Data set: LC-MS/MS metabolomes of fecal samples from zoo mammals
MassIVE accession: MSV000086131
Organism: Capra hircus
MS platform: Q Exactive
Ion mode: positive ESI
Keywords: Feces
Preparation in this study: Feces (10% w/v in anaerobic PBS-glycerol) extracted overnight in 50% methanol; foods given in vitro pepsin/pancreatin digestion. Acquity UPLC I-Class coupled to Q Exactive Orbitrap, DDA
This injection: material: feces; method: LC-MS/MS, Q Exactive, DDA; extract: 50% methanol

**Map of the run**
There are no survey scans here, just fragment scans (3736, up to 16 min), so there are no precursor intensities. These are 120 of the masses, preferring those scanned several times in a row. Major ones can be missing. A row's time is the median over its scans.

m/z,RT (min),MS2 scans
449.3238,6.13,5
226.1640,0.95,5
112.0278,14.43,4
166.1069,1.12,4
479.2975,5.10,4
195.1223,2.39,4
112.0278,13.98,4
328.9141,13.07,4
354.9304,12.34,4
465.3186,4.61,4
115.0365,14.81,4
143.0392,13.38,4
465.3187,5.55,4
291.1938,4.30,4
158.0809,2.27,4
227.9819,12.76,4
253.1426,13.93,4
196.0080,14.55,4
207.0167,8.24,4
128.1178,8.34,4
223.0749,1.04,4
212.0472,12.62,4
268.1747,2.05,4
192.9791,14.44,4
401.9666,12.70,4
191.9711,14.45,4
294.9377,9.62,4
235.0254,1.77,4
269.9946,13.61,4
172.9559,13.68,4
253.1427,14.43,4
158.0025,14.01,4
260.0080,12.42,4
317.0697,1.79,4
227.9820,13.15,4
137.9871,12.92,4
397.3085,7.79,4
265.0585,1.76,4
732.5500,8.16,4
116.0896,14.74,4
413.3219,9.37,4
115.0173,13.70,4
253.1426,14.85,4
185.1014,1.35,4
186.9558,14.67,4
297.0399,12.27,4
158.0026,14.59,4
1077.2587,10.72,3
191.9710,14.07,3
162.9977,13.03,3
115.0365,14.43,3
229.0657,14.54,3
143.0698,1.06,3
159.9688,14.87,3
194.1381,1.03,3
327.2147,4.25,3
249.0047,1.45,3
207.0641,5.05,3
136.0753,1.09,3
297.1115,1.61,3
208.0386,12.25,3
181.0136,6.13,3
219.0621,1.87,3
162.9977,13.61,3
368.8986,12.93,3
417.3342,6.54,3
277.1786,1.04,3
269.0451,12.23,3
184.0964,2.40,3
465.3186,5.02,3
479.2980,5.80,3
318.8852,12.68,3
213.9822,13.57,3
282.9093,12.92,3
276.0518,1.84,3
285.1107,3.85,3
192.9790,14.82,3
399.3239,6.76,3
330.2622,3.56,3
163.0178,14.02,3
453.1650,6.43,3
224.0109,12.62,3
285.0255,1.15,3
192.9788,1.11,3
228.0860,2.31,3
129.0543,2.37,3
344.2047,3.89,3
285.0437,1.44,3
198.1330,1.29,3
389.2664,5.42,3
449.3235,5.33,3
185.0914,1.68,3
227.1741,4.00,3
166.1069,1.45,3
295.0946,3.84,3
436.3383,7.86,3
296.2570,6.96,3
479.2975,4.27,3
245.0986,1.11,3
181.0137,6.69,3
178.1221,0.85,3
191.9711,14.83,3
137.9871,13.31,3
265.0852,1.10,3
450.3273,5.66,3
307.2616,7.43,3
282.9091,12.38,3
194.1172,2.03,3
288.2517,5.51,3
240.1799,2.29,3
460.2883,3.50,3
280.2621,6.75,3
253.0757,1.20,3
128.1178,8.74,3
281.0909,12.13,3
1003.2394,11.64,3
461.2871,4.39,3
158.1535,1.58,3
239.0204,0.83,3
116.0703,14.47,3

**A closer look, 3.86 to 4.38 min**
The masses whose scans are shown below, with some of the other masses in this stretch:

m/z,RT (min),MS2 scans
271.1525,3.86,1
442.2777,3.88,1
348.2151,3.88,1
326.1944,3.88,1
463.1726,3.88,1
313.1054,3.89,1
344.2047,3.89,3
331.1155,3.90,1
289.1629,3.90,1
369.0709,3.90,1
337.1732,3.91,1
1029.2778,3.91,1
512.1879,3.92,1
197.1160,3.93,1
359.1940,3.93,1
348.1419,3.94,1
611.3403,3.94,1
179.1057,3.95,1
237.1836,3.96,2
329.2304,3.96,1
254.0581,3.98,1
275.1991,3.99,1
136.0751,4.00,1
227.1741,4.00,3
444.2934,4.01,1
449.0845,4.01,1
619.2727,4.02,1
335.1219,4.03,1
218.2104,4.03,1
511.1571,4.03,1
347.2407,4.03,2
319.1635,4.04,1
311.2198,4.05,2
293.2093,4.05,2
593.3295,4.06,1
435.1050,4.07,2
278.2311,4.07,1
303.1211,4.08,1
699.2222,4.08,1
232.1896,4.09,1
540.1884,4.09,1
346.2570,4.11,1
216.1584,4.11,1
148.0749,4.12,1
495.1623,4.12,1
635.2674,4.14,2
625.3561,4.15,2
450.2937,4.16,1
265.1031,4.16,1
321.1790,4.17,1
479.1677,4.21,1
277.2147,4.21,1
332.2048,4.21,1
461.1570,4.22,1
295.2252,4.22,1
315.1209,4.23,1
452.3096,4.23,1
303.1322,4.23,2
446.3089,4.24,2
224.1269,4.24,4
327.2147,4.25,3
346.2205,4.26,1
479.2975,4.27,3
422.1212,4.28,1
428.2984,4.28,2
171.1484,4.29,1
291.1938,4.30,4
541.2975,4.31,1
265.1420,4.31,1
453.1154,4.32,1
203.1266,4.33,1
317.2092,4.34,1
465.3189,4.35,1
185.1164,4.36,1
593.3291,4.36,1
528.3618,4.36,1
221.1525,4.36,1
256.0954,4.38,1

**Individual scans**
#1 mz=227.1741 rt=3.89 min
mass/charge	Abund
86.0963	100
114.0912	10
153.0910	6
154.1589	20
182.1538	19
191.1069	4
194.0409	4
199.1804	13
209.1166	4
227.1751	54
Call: Likely formula C12H22N2O2 ([M+H]+, ion C12H23N2O2+). (p = 0.95). Likely class: Carboxylic acids and derivatives.
Peaks:
86.0963: C5H12N+
114.0912: C6H12NO+
153.0910: C9H13O2+
154.1589: C10H20N+
182.1538: C11H20NO+
199.1804: C11H23N2O+
227.1751: C12H23N2O2+ (precursor)
Structure candidates for C12H22N2O2 [M+H]+, most likely first:
Cyclo(L-leucyl-leucyl), CC(C)CC1NC(=O)C(CC(C)C)NC1=O 51%
Cyclo-(Leu-Ile), CCC(C)C1N=C(O)C(CC(C)C)N=C1O 4%
not listed 45%

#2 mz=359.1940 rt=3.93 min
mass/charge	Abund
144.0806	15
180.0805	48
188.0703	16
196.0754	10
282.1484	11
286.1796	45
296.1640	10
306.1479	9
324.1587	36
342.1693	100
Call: Likely formula C20H26N2O4 ([M+H]+, ion C20H27N2O4+). (p = 0.87).
Peaks:
144.0806: C10H10N+
180.0805: C13H10N+
188.0703: C11H10NO2+
196.0754: C13H10NO+
282.1484: C18H20NO2+
286.1796: C18H24NO2+
296.1640: C19H22NO2+
306.1479: C20H20NO2+
324.1587: C20H22NO3+
342.1693: C20H24NO4+
Structure candidates for C20H26N2O4 [M+H]+, most likely first:
O=C(O)CCCCCCCC1NC(C(=O)O)Cc2c1[nH]c1ccccc21 (in silico) 17%
not listed 83%

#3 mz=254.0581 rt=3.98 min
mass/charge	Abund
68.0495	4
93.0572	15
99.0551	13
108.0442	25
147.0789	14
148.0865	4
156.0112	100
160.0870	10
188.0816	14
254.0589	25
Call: Likely formula C10H11N3O3S ([M+H]+, ion C10H12N3O3S+). (p = 1.00). Likely class: Benzene and substituted derivatives.
Peaks:
68.0495: C4H6N+
93.0572: C6H7N+•
99.0551: C4H7N2O+
108.0442: C6H6NO+
147.0789: C8H9N3+•
156.0112: C6H6NO2S+
160.0870: C9H10N3+
188.0816: C10H10N3O+
254.0589: C10H12N3O3S+ (precursor)

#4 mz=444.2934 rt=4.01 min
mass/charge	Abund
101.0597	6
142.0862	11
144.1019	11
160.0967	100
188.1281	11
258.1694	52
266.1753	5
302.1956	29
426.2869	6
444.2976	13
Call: Ion formula probably C23H42NO7+. (p = 0.82).
Peaks:
101.0597: C5H9O2+
142.0862: C7H12NO2+
144.1019: C7H14NO2+
160.0967: C7H14NO3+
188.1281: C9H18NO3+
258.1694: C13H24NO4+
266.1753: C15H24NO3+
302.1956: C15H28NO5+
444.2976: C23H42NO7+ (precursor)

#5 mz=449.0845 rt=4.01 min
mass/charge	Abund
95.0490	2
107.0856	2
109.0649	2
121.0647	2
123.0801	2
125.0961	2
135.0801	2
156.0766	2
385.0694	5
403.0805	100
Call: The ion is C24H17O9+. (p = 0.91).
Peaks:
385.0694: C23H13O6+
403.0805: C23H15O7+

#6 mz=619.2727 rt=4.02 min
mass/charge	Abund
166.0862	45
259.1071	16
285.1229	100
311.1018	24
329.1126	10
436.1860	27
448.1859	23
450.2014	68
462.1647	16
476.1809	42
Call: Likely formula C33H38N4O8 ([M+H]+, ion C33H39N4O8+). (p = 0.97). Likely class: Tetrapyrroles and derivatives.
Peaks:
166.0862: C9H12NO2+
259.1071: C14H15N2O3+
285.1229: C16H17N2O3+
311.1018: C17H15N2O4+
329.1126: C17H17N2O5+
436.1860: C24H26N3O5+
448.1859: C25H26N3O5+
450.2014: C25H28N3O5+
462.1647: C25H24N3O6+
476.1809: C26H26N3O6+

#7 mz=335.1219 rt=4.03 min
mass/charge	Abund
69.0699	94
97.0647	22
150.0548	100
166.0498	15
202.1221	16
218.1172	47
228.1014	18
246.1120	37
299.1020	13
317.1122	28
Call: The ion is C16H19N2O6+. (p = 0.95).
Peaks:
69.0699: C5H9+
97.0647: C6H9O+
150.0548: C8H8NO2+
166.0498: C8H8NO3+
202.1221: C13H16NO+
218.1172: C13H16NO2+
228.1014: C14H14NO2+
246.1120: C14H16NO3+
299.1020: C16H15N2O4+
317.1122: C16H17N2O5+

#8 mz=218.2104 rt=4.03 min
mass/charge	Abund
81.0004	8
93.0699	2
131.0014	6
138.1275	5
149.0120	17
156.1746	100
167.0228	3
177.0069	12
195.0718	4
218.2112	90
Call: Likely formula C12H27NO2 ([M+H]+, ion C12H28NO2+). (p = 0.98). Likely class: Organonitrogen compounds.
Peaks:
138.1275: C9H16N+
156.1746: C10H22N+
218.2112: C12H28NO2+ (precursor)
Structure candidates for C12H27NO2 [M+H]+, most likely first:
2-[2-(octylamino)ethoxy]ethanol, CCCCCCCCNCCOCCO 29%
not listed 71%

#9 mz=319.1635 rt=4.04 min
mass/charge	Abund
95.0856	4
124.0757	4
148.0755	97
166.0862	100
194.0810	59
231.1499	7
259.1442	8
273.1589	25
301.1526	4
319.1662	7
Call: Likely formula C17H22N2O4 ([M+H]+, ion C17H23N2O4+). (p = 0.93).
Peaks:
124.0757: C7H10NO+
148.0755: C9H10NO+
166.0862: C9H12NO2+
194.0810: C10H12NO3+
231.1499: C14H19N2O+
259.1442: C15H19N2O2+
273.1589: C16H21N2O2+
319.1662: C17H23N2O4+ (precursor)

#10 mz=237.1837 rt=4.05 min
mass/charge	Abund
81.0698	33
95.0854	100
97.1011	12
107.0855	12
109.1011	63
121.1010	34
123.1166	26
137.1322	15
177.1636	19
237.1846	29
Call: Likely formula C15H24O2 ([M+H]+, ion C15H25O2+). (p = 0.86).
Peaks:
81.0698: C6H9+
95.0854: C7H11+
97.1011: C7H13+
107.0855: C8H11+
109.1011: C8H13+
121.1010: C9H13+
123.1166: C9H15+
137.1322: C10H17+
177.1636: C13H21+
237.1846: C15H25O2+ (precursor)

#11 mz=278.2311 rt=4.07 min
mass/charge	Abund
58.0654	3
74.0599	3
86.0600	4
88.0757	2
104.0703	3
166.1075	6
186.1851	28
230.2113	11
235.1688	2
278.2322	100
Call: The ion is C14H32NO4+. (p = 0.97). Likely class: Organonitrogen compounds.
Peaks:
58.0654: C3H8N+
74.0599: C3H8NO+
86.0600: C4H8NO+
88.0757: C4H10NO+
104.0703: C4H10NO2+
166.1075: C6H16NO4+
186.1851: C11H24NO+
230.2113: C13H28NO2+
278.2322: C14H32NO4+ (precursor)

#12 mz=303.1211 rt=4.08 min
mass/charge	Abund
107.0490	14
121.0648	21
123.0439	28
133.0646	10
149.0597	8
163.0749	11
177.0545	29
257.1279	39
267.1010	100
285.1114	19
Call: Likely formula C17H18O5 ([M+H]+, ion C17H19O5+). (p = 0.84).
Peaks:
107.0490: C7H7O+
121.0648: C8H9O+
123.0439: C7H7O2+
133.0646: C9H9O+
149.0597: C9H9O2+
163.0749: C10H11O2+
177.0545: C10H9O3+
267.1010: C17H15O3+
285.1114: C17H17O4+

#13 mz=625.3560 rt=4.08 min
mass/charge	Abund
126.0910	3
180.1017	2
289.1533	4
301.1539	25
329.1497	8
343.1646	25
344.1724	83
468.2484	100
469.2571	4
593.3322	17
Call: Likely formula C34H48N4O7 ([M+H]+, ion C34H49N4O7+). (p = 0.97). Likely class: Tetrapyrroles and derivatives.
Peaks:
289.1533: C16H21N2O3+
301.1539: C17H21N2O3+
329.1497: C18H21N2O4+
343.1646: C19H23N2O4+
344.1724: C19H24N2O4+•
468.2484: C26H34N3O5+
469.2571: C28H37O6+
593.3322: C33H45N4O6+

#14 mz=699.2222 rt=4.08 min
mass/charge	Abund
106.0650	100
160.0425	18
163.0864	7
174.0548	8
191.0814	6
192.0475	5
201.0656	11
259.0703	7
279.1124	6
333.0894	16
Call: The ion is C32H39N6O8S2+. (p = 0.99). Likely class: Peptidomimetics.
Peaks:
106.0650: C7H8N+
160.0425: C6H10NO2S+
163.0864: C9H11N2O+
174.0548: C10H8NO2+
191.0814: C10H11N2O2+
192.0475: C10H10NOS+

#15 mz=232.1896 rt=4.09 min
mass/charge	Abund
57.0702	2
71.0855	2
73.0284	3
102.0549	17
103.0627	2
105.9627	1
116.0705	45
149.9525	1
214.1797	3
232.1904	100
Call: The ion is C12H26NO3+. (p = 0.99).
Peaks:
73.0284: C3H5O2+
102.0549: C4H8NO2+
116.0705: C5H10NO2+
214.1797: C12H24NO2+
232.1904: C12H26NO3+ (precursor)

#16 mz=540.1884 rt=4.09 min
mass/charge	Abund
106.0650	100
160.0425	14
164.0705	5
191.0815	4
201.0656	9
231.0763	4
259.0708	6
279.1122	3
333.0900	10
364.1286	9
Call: Likely formula C26H29N5O6S ([M+H]+, ion C26H30N5O6S+). (p = 0.97). Likely class: Peptidomimetics.
Peaks:
106.0650: C7H8N+
160.0425: C6H10NO2S+
164.0705: C9H10NO2+
191.0815: C10H11N2O2+

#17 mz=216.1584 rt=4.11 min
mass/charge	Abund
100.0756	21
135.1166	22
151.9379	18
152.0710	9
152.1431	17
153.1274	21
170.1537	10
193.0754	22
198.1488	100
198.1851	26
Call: Likely formula C11H21NO3 ([M+H]+, ion C11H22NO3+). (p = 0.87).
Peaks:
100.0756: C5H10NO+
135.1166: C10H15+
152.1431: C10H18N+
153.1274: C10H17O+
170.1537: C10H20NO+
198.1488: C11H20NO2+

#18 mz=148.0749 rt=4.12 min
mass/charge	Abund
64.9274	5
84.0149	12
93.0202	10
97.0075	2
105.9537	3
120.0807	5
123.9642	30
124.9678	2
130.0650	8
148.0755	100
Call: Likely formula C9H9NO ([M+H]+, ion C9H10NO+).

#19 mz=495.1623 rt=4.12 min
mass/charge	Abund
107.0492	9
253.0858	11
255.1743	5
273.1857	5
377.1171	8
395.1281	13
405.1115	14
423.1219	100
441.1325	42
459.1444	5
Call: Ion formula probably C27H27O9+. (p = 0.51).
Peaks:
107.0492: C7H7O+
253.0858: C16H13O3+
377.1171: C26H17O3+
395.1281: C26H19O4+
405.1115: C27H17O4+
423.1219: C27H19O5+
441.1325: C27H21O6+
459.1444: C27H23O7+

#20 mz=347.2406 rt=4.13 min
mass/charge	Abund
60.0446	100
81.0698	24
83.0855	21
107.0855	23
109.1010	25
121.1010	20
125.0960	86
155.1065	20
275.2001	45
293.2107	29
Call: Likely formula C18H34O6 ([M+H]+, ion C18H35O6+). (p = 0.92).
Peaks:
81.0698: C6H9+
83.0855: C6H11+
107.0855: C8H11+
109.1010: C8H13+
121.1010: C9H13+
125.0960: C8H13O+
155.1065: C9H15O2+
275.2001: C18H27O2+
293.2107: C18H29O3+

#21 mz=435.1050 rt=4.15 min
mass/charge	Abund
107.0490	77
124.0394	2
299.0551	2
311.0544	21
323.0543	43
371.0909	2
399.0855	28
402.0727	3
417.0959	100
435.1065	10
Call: The ion is C24H19O8+. (p = 1.00).
Peaks:
107.0490: C7H7O+
311.0544: C17H11O6+
323.0543: C18H11O6+
399.0855: C24H15O6+
417.0959: C24H17O7+
435.1065: C24H19O8+ (precursor)

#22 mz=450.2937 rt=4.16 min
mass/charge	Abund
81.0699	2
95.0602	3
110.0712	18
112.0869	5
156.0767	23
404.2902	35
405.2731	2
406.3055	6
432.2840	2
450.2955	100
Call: Likely formula C24H39N3O5 ([M+H]+, ion C24H40N3O5+). (p = 0.72). Likely class: Carboxylic acids and derivatives.
Peaks:
81.0699: C6H9+
95.0602: C5H7N2+
110.0712: C5H8N3+
112.0869: C5H10N3+
156.0767: C6H10N3O2+
404.2902: C23H38N3O3+
405.2731: C23H37N2O4+
406.3055: C23H40N3O3+
432.2840: C24H38N3O4+
450.2955: C24H40N3O5+ (precursor)

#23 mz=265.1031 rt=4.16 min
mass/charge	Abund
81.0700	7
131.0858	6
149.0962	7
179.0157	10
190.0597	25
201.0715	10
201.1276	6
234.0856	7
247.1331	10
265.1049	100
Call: The ion is C12H18NaO5+. A better scan would help confirm this. (p = 0.90).
Peaks:
81.0700: C6H9+
131.0858: C10H11+
149.0962: C10H13O+
190.0597: C9H11NaO3+•
234.0856: C11H15NaO4+•
265.1049: C12H18NaO5+ (precursor)

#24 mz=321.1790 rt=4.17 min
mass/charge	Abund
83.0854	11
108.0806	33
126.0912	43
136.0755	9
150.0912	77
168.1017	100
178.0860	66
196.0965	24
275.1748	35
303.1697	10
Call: Likely formula C17H24N2O4 ([M+H]+, ion C17H25N2O4+). (p = 0.92).
Peaks:
83.0854: C6H11+
108.0806: C7H10N+
126.0912: C7H12NO+
136.0755: C8H10NO+
150.0912: C9H12NO+
168.1017: C9H14NO2+
178.0860: C10H12NO2+
196.0965: C10H14NO3+
275.1748: C16H23N2O2+
303.1697: C17H23N2O3+

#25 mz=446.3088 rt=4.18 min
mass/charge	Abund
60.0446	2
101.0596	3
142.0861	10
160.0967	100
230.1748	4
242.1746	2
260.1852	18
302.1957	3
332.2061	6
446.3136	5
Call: Ion formula probably C23H44NO7+. (p = 0.54).
Peaks:
142.0861: C7H12NO2+
160.0967: C7H14NO3+
230.1748: C12H24NO3+
260.1852: C13H26NO4+
332.2061: C16H30NO6+
446.3136: C23H44NO7+ (precursor)
Structure candidates for C23H43NO7 [M+H]+, most likely first:
CCC1CCC(C)C(OC2C(C)CC(C)C(OC3OCC(C)(O)C(NC)C3O)C2O)O1 33%
not listed 67%

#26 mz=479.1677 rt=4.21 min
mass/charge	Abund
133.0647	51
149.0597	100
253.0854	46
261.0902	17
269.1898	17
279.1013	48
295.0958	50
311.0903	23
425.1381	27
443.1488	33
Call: The ion is C27H27O8+. (p = 0.97).
Peaks:
133.0647: C9H9O+
149.0597: C9H9O2+
253.0854: C16H13O3+
261.0902: C18H13O2+
279.1013: C18H15O3+
295.0958: C18H15O4+
311.0903: C18H15O5+
425.1381: C27H21O5+
443.1488: C27H23O6+

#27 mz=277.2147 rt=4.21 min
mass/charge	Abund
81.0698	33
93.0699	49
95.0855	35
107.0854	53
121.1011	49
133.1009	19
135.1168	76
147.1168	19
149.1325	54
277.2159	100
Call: The ion is C18H29O2+. (p = 1.00).
Peaks:
81.0698: C6H9+
93.0699: C7H9+
95.0855: C7H11+
107.0854: C8H11+
121.1011: C9H13+
133.1009: C10H13+
135.1168: C10H15+
147.1168: C11H15+
149.1325: C11H17+
277.2159: C18H29O2+ (precursor)

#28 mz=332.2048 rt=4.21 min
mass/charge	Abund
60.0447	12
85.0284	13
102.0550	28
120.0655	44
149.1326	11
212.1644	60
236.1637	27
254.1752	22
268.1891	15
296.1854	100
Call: Likely formula C16H29NO6 ([M+H]+, ion C16H30NO6+). (p = 0.98).
Peaks:
60.0447: C2H6NO+
85.0284: C4H5O2+
102.0550: C4H8NO2+
120.0655: C4H10NO3+
149.1326: C11H17+
212.1644: C12H22NO2+
236.1637: C14H22NO2+
254.1752: C14H24NO3+
296.1854: C16H26NO4+

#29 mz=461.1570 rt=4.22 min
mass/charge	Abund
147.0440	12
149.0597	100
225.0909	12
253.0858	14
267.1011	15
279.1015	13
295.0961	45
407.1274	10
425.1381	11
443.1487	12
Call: The ion is C27H25O7+. (p = 0.95).
Peaks:
147.0440: C9H7O2+
149.0597: C9H9O2+
225.0909: C15H13O2+
253.0858: C16H13O3+
267.1011: C17H15O3+
279.1015: C18H15O3+
295.0961: C18H15O4+
407.1274: C27H19O4+
425.1381: C27H21O5+
443.1487: C27H23O6+

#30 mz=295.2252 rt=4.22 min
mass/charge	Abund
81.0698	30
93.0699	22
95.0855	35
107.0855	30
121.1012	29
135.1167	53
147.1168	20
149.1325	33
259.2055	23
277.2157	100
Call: The ion is C18H31O3+. (p = 1.00).
Peaks:
81.0698: C6H9+
93.0699: C7H9+
95.0855: C7H11+
107.0855: C8H11+
121.1012: C9H13+
135.1167: C10H15+
147.1168: C11H15+
149.1325: C11H17+
259.2055: C18H27O+
277.2157: C18H29O2+

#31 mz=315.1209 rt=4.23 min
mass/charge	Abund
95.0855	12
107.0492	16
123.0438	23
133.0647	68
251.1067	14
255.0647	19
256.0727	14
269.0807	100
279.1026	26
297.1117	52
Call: Likely formula C18H18O5 ([M+H]+, ion C18H19O5+). (p = 0.84).
Peaks:
95.0855: C7H11+
107.0492: C7H7O+
123.0438: C7H7O2+
133.0647: C9H9O+
251.1067: C17H15O2+
255.0647: C15H11O4+
256.0727: C15H12O4+•
269.0807: C16H13O4+
279.1026: C18H15O3+
297.1117: C18H17O4+
Structure candidates for C18H18O5 [M+H]+, most likely first:
5-Hydroxyenterolactone, O=C1OCC(Cc2cccc(O)c2)C1Cc1cc(O)cc(O)c1 16%
6-Hydroxyenterolactone, O=C1OCC(Cc2cccc(O)c2)C1Cc1cc(O)ccc1O 12%
4-Hydroxyenterolactone, O=C1OCC(Cc2cccc(O)c2)C1Cc1ccc(O)c(O)c1 10%
2-Hydroxyenterolactone, O=C1OCC(Cc2cccc(O)c2)C1Cc1cccc(O)c1O 10%
4'-Hydroxyenterolactone, O=C1OCC(Cc2ccc(O)c(O)c2)C1Cc1cccc(O)c1 6%
not listed 46%

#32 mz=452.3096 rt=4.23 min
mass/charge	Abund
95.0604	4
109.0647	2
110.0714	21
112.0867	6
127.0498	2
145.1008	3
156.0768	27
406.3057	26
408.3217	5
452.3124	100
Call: Likely formula C24H41N3O5 ([M+H]+, ion C24H42N3O5+). (p = 0.91). Likely class: Carboxylic acids and derivatives.
Peaks:
95.0604: C5H7N2+
109.0647: C7H9O+
110.0714: C5H8N3+
112.0867: C5H10N3+
127.0498: C5H7N2O2+
145.1008: C11H13+
156.0768: C6H10N3O2+
406.3057: C23H40N3O3+
408.3217: C23H42N3O3+
452.3124: C24H42N3O5+ (precursor)
Structure candidates for C24H41N3O5 [M+H]+, most likely first:
O=C(O)CCCCCCCCCCCCCCCCC(=O)NC(Cc1cnc[nH]1)C(=O)O (in silico) 12%
O=C(CCCCCCCC1OC1CCCCCCCCO)NC(Cc1cnc[nH]1)C(=O)O (in silico) 4%
not listed 84%

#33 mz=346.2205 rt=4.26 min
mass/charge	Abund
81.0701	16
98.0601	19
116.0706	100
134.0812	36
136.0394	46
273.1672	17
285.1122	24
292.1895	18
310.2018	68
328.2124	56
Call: Likely formula C17H31NO6 ([M+H]+, ion C17H32NO6+). (p = 0.92).
Peaks:
81.0701: C6H9+
98.0601: C5H8NO+
116.0706: C5H10NO2+
134.0812: C5H12NO3+
136.0394: C7H6NO2+
292.1895: C17H26NO3+
310.2018: C17H28NO4+
328.2124: C17H30NO5+

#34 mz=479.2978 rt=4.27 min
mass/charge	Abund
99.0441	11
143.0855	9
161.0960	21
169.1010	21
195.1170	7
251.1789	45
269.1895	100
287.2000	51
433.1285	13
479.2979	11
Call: The ion is C27H43O7+. (p = 1.00). Likely class: Steroids and steroid derivatives.
Peaks:
99.0441: C5H7O2+
143.0855: C11H11+
161.0960: C11H13O+
169.1010: C13H13+
195.1170: C15H15+
251.1789: C19H23+
269.1895: C19H25O+
287.2000: C19H27O2+
479.2979: C27H43O7+ (precursor)

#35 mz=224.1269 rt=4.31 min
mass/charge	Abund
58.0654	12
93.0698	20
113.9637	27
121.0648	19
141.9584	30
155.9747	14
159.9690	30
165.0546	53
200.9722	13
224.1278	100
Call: The ion is C12H18NO3+.

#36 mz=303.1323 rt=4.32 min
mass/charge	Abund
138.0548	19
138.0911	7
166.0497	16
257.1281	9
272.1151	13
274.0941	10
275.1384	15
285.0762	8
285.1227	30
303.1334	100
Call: Likely formula C16H18N2O4 ([M+H]+, ion C16H19N2O4+). (p = 0.84).
Peaks:
138.0548: C7H8NO2+
138.0911: C8H12NO+
166.0497: C8H8NO3+
257.1281: C15H17N2O2+
272.1151: C15H16N2O3+•
274.0941: C14H14N2O4+•
275.1384: C15H19N2O3+
285.1227: C16H17N2O3+
303.1334: C16H19N2O4+ (precursor)

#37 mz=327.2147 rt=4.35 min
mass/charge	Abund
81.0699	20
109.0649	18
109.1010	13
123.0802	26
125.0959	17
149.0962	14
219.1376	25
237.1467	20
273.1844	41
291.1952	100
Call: Likely formula C18H30O5 ([M+H]+, ion C18H31O5+). (p = 0.82).
Peaks:
81.0699: C6H9+
109.0649: C7H9O+
109.1010: C8H13+
123.0802: C8H11O+
125.0959: C8H13O+
149.0962: C10H13O+
273.1844: C18H25O2+
291.1952: C18H27O3+

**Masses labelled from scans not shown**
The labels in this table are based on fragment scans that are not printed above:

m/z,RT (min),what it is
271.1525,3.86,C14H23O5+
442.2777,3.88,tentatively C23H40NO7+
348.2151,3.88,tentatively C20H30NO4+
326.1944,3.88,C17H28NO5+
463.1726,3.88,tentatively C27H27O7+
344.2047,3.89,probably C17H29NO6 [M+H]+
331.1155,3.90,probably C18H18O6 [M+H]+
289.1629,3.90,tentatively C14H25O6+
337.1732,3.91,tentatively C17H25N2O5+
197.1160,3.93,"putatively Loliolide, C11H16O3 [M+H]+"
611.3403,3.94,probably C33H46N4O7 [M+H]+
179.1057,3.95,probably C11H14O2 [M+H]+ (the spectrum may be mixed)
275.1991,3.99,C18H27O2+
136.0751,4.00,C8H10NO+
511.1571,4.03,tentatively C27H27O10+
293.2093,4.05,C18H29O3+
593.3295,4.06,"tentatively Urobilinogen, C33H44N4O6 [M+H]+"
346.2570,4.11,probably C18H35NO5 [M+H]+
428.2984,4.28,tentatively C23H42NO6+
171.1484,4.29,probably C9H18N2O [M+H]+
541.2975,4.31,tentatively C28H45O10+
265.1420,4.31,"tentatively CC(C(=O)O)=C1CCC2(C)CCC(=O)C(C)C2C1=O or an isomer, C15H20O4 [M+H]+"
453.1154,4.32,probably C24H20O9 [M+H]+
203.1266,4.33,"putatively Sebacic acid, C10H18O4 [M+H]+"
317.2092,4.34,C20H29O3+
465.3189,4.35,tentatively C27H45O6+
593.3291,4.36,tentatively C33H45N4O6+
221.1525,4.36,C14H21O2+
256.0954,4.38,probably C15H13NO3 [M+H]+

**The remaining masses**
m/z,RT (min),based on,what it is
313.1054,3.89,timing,probably [M+H-H2O]+ of the molecule that gives 331.1155 (C18H18O6)
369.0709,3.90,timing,probably [M+K]+ of the molecule that gives 331.1155 (C18H18O6)
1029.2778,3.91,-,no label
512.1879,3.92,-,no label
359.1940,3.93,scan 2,probably C20H26N2O4 [M+H]+
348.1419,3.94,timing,probably [M+NH4]+ of the molecule that gives 331.1155 (C18H18O6)
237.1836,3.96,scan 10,probably C15H24O2 [M+H]+
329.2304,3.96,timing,probably [M+H-H2O]+ of the molecule that gives 347.2407 (C18H34O6)
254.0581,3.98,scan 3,probably C10H11N3O3S [M+H]+
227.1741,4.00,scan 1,probably C12H22N2O2 [M+H]+
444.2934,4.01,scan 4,tentatively C23H42NO7+
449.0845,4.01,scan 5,C24H17O9+
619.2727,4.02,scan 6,probably C33H38N4O8 [M+H]+
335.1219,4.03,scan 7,C16H19N2O6+
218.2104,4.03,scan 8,probably C12H27NO2 [M+H]+
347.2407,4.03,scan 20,probably C18H34O6 [M+H]+
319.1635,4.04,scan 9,probably C17H22N2O4 [M+H]+
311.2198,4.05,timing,probably [M+H-2H2O]+ of the molecule that gives 347.2407 (C18H34O6)
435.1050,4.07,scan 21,C24H19O8+
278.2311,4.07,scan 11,C14H32NO4+
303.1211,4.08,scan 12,probably C17H18O5 [M+H]+
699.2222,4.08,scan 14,C32H39N6O8S2+
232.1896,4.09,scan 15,C12H26NO3+
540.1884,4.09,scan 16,probably C26H29N5O6S [M+H]+
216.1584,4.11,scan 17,probably C11H21NO3 [M+H]+
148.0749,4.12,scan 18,probably C9H9NO [M+H]+
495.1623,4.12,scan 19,tentatively C27H27O9+
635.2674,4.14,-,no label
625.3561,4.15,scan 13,probably C34H48N4O7 [M+H]+
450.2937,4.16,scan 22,probably C24H39N3O5 [M+H]+
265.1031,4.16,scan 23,probably C12H18NaO5+
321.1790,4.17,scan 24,probably C17H24N2O4 [M+H]+
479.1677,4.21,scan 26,C27H27O8+
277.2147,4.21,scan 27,C18H29O2+
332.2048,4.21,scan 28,probably C16H29NO6 [M+H]+
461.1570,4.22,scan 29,C27H25O7+
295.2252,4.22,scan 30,C18H31O3+
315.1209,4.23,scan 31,probably C18H18O5 [M+H]+
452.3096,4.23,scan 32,probably C24H41N3O5 [M+H]+
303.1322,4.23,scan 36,probably C16H18N2O4 [M+H]+
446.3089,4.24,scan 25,tentatively C23H44NO7+
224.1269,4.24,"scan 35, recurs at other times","probably C12H18NO3+ (perhaps background, or a peak's tail)"
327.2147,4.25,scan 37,probably C18H30O5 [M+H]+
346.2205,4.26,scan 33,probably C17H31NO6 [M+H]+
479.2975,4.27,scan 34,C27H43O7+
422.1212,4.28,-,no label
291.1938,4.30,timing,probably [M+H-2H2O]+ of the molecule that gives 327.2147 (C18H30O5)
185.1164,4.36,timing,probably [M+H-H2O]+ of the molecule that gives 203.1266 (putatively Sebacic acid)
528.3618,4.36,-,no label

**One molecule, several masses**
- At 3.90 min, 4 masses probably come from one molecule, C18H18O6: 331.1155 [M+H]+, 348.1419 [M+NH4]+, 369.0709 [M+K]+ and 313.1054 [M+H-H2O]+.
- At 4.03 min, 3 masses probably come from one molecule, C18H34O6: 347.2407 [M+H]+, 329.2304 [M+H-H2O]+ and 311.2198 [M+H-2H2O]+.
- At 4.25 min, 2 masses probably come from one molecule, C18H30O5: 327.2147 [M+H]+ and 291.1938 [M+H-2H2O]+.
- At 4.33 min, 2 masses probably come from one molecule, putatively Sebacic acid (C10H18O4): 203.1266 [M+H]+ and 185.1164 [M+H-H2O]+.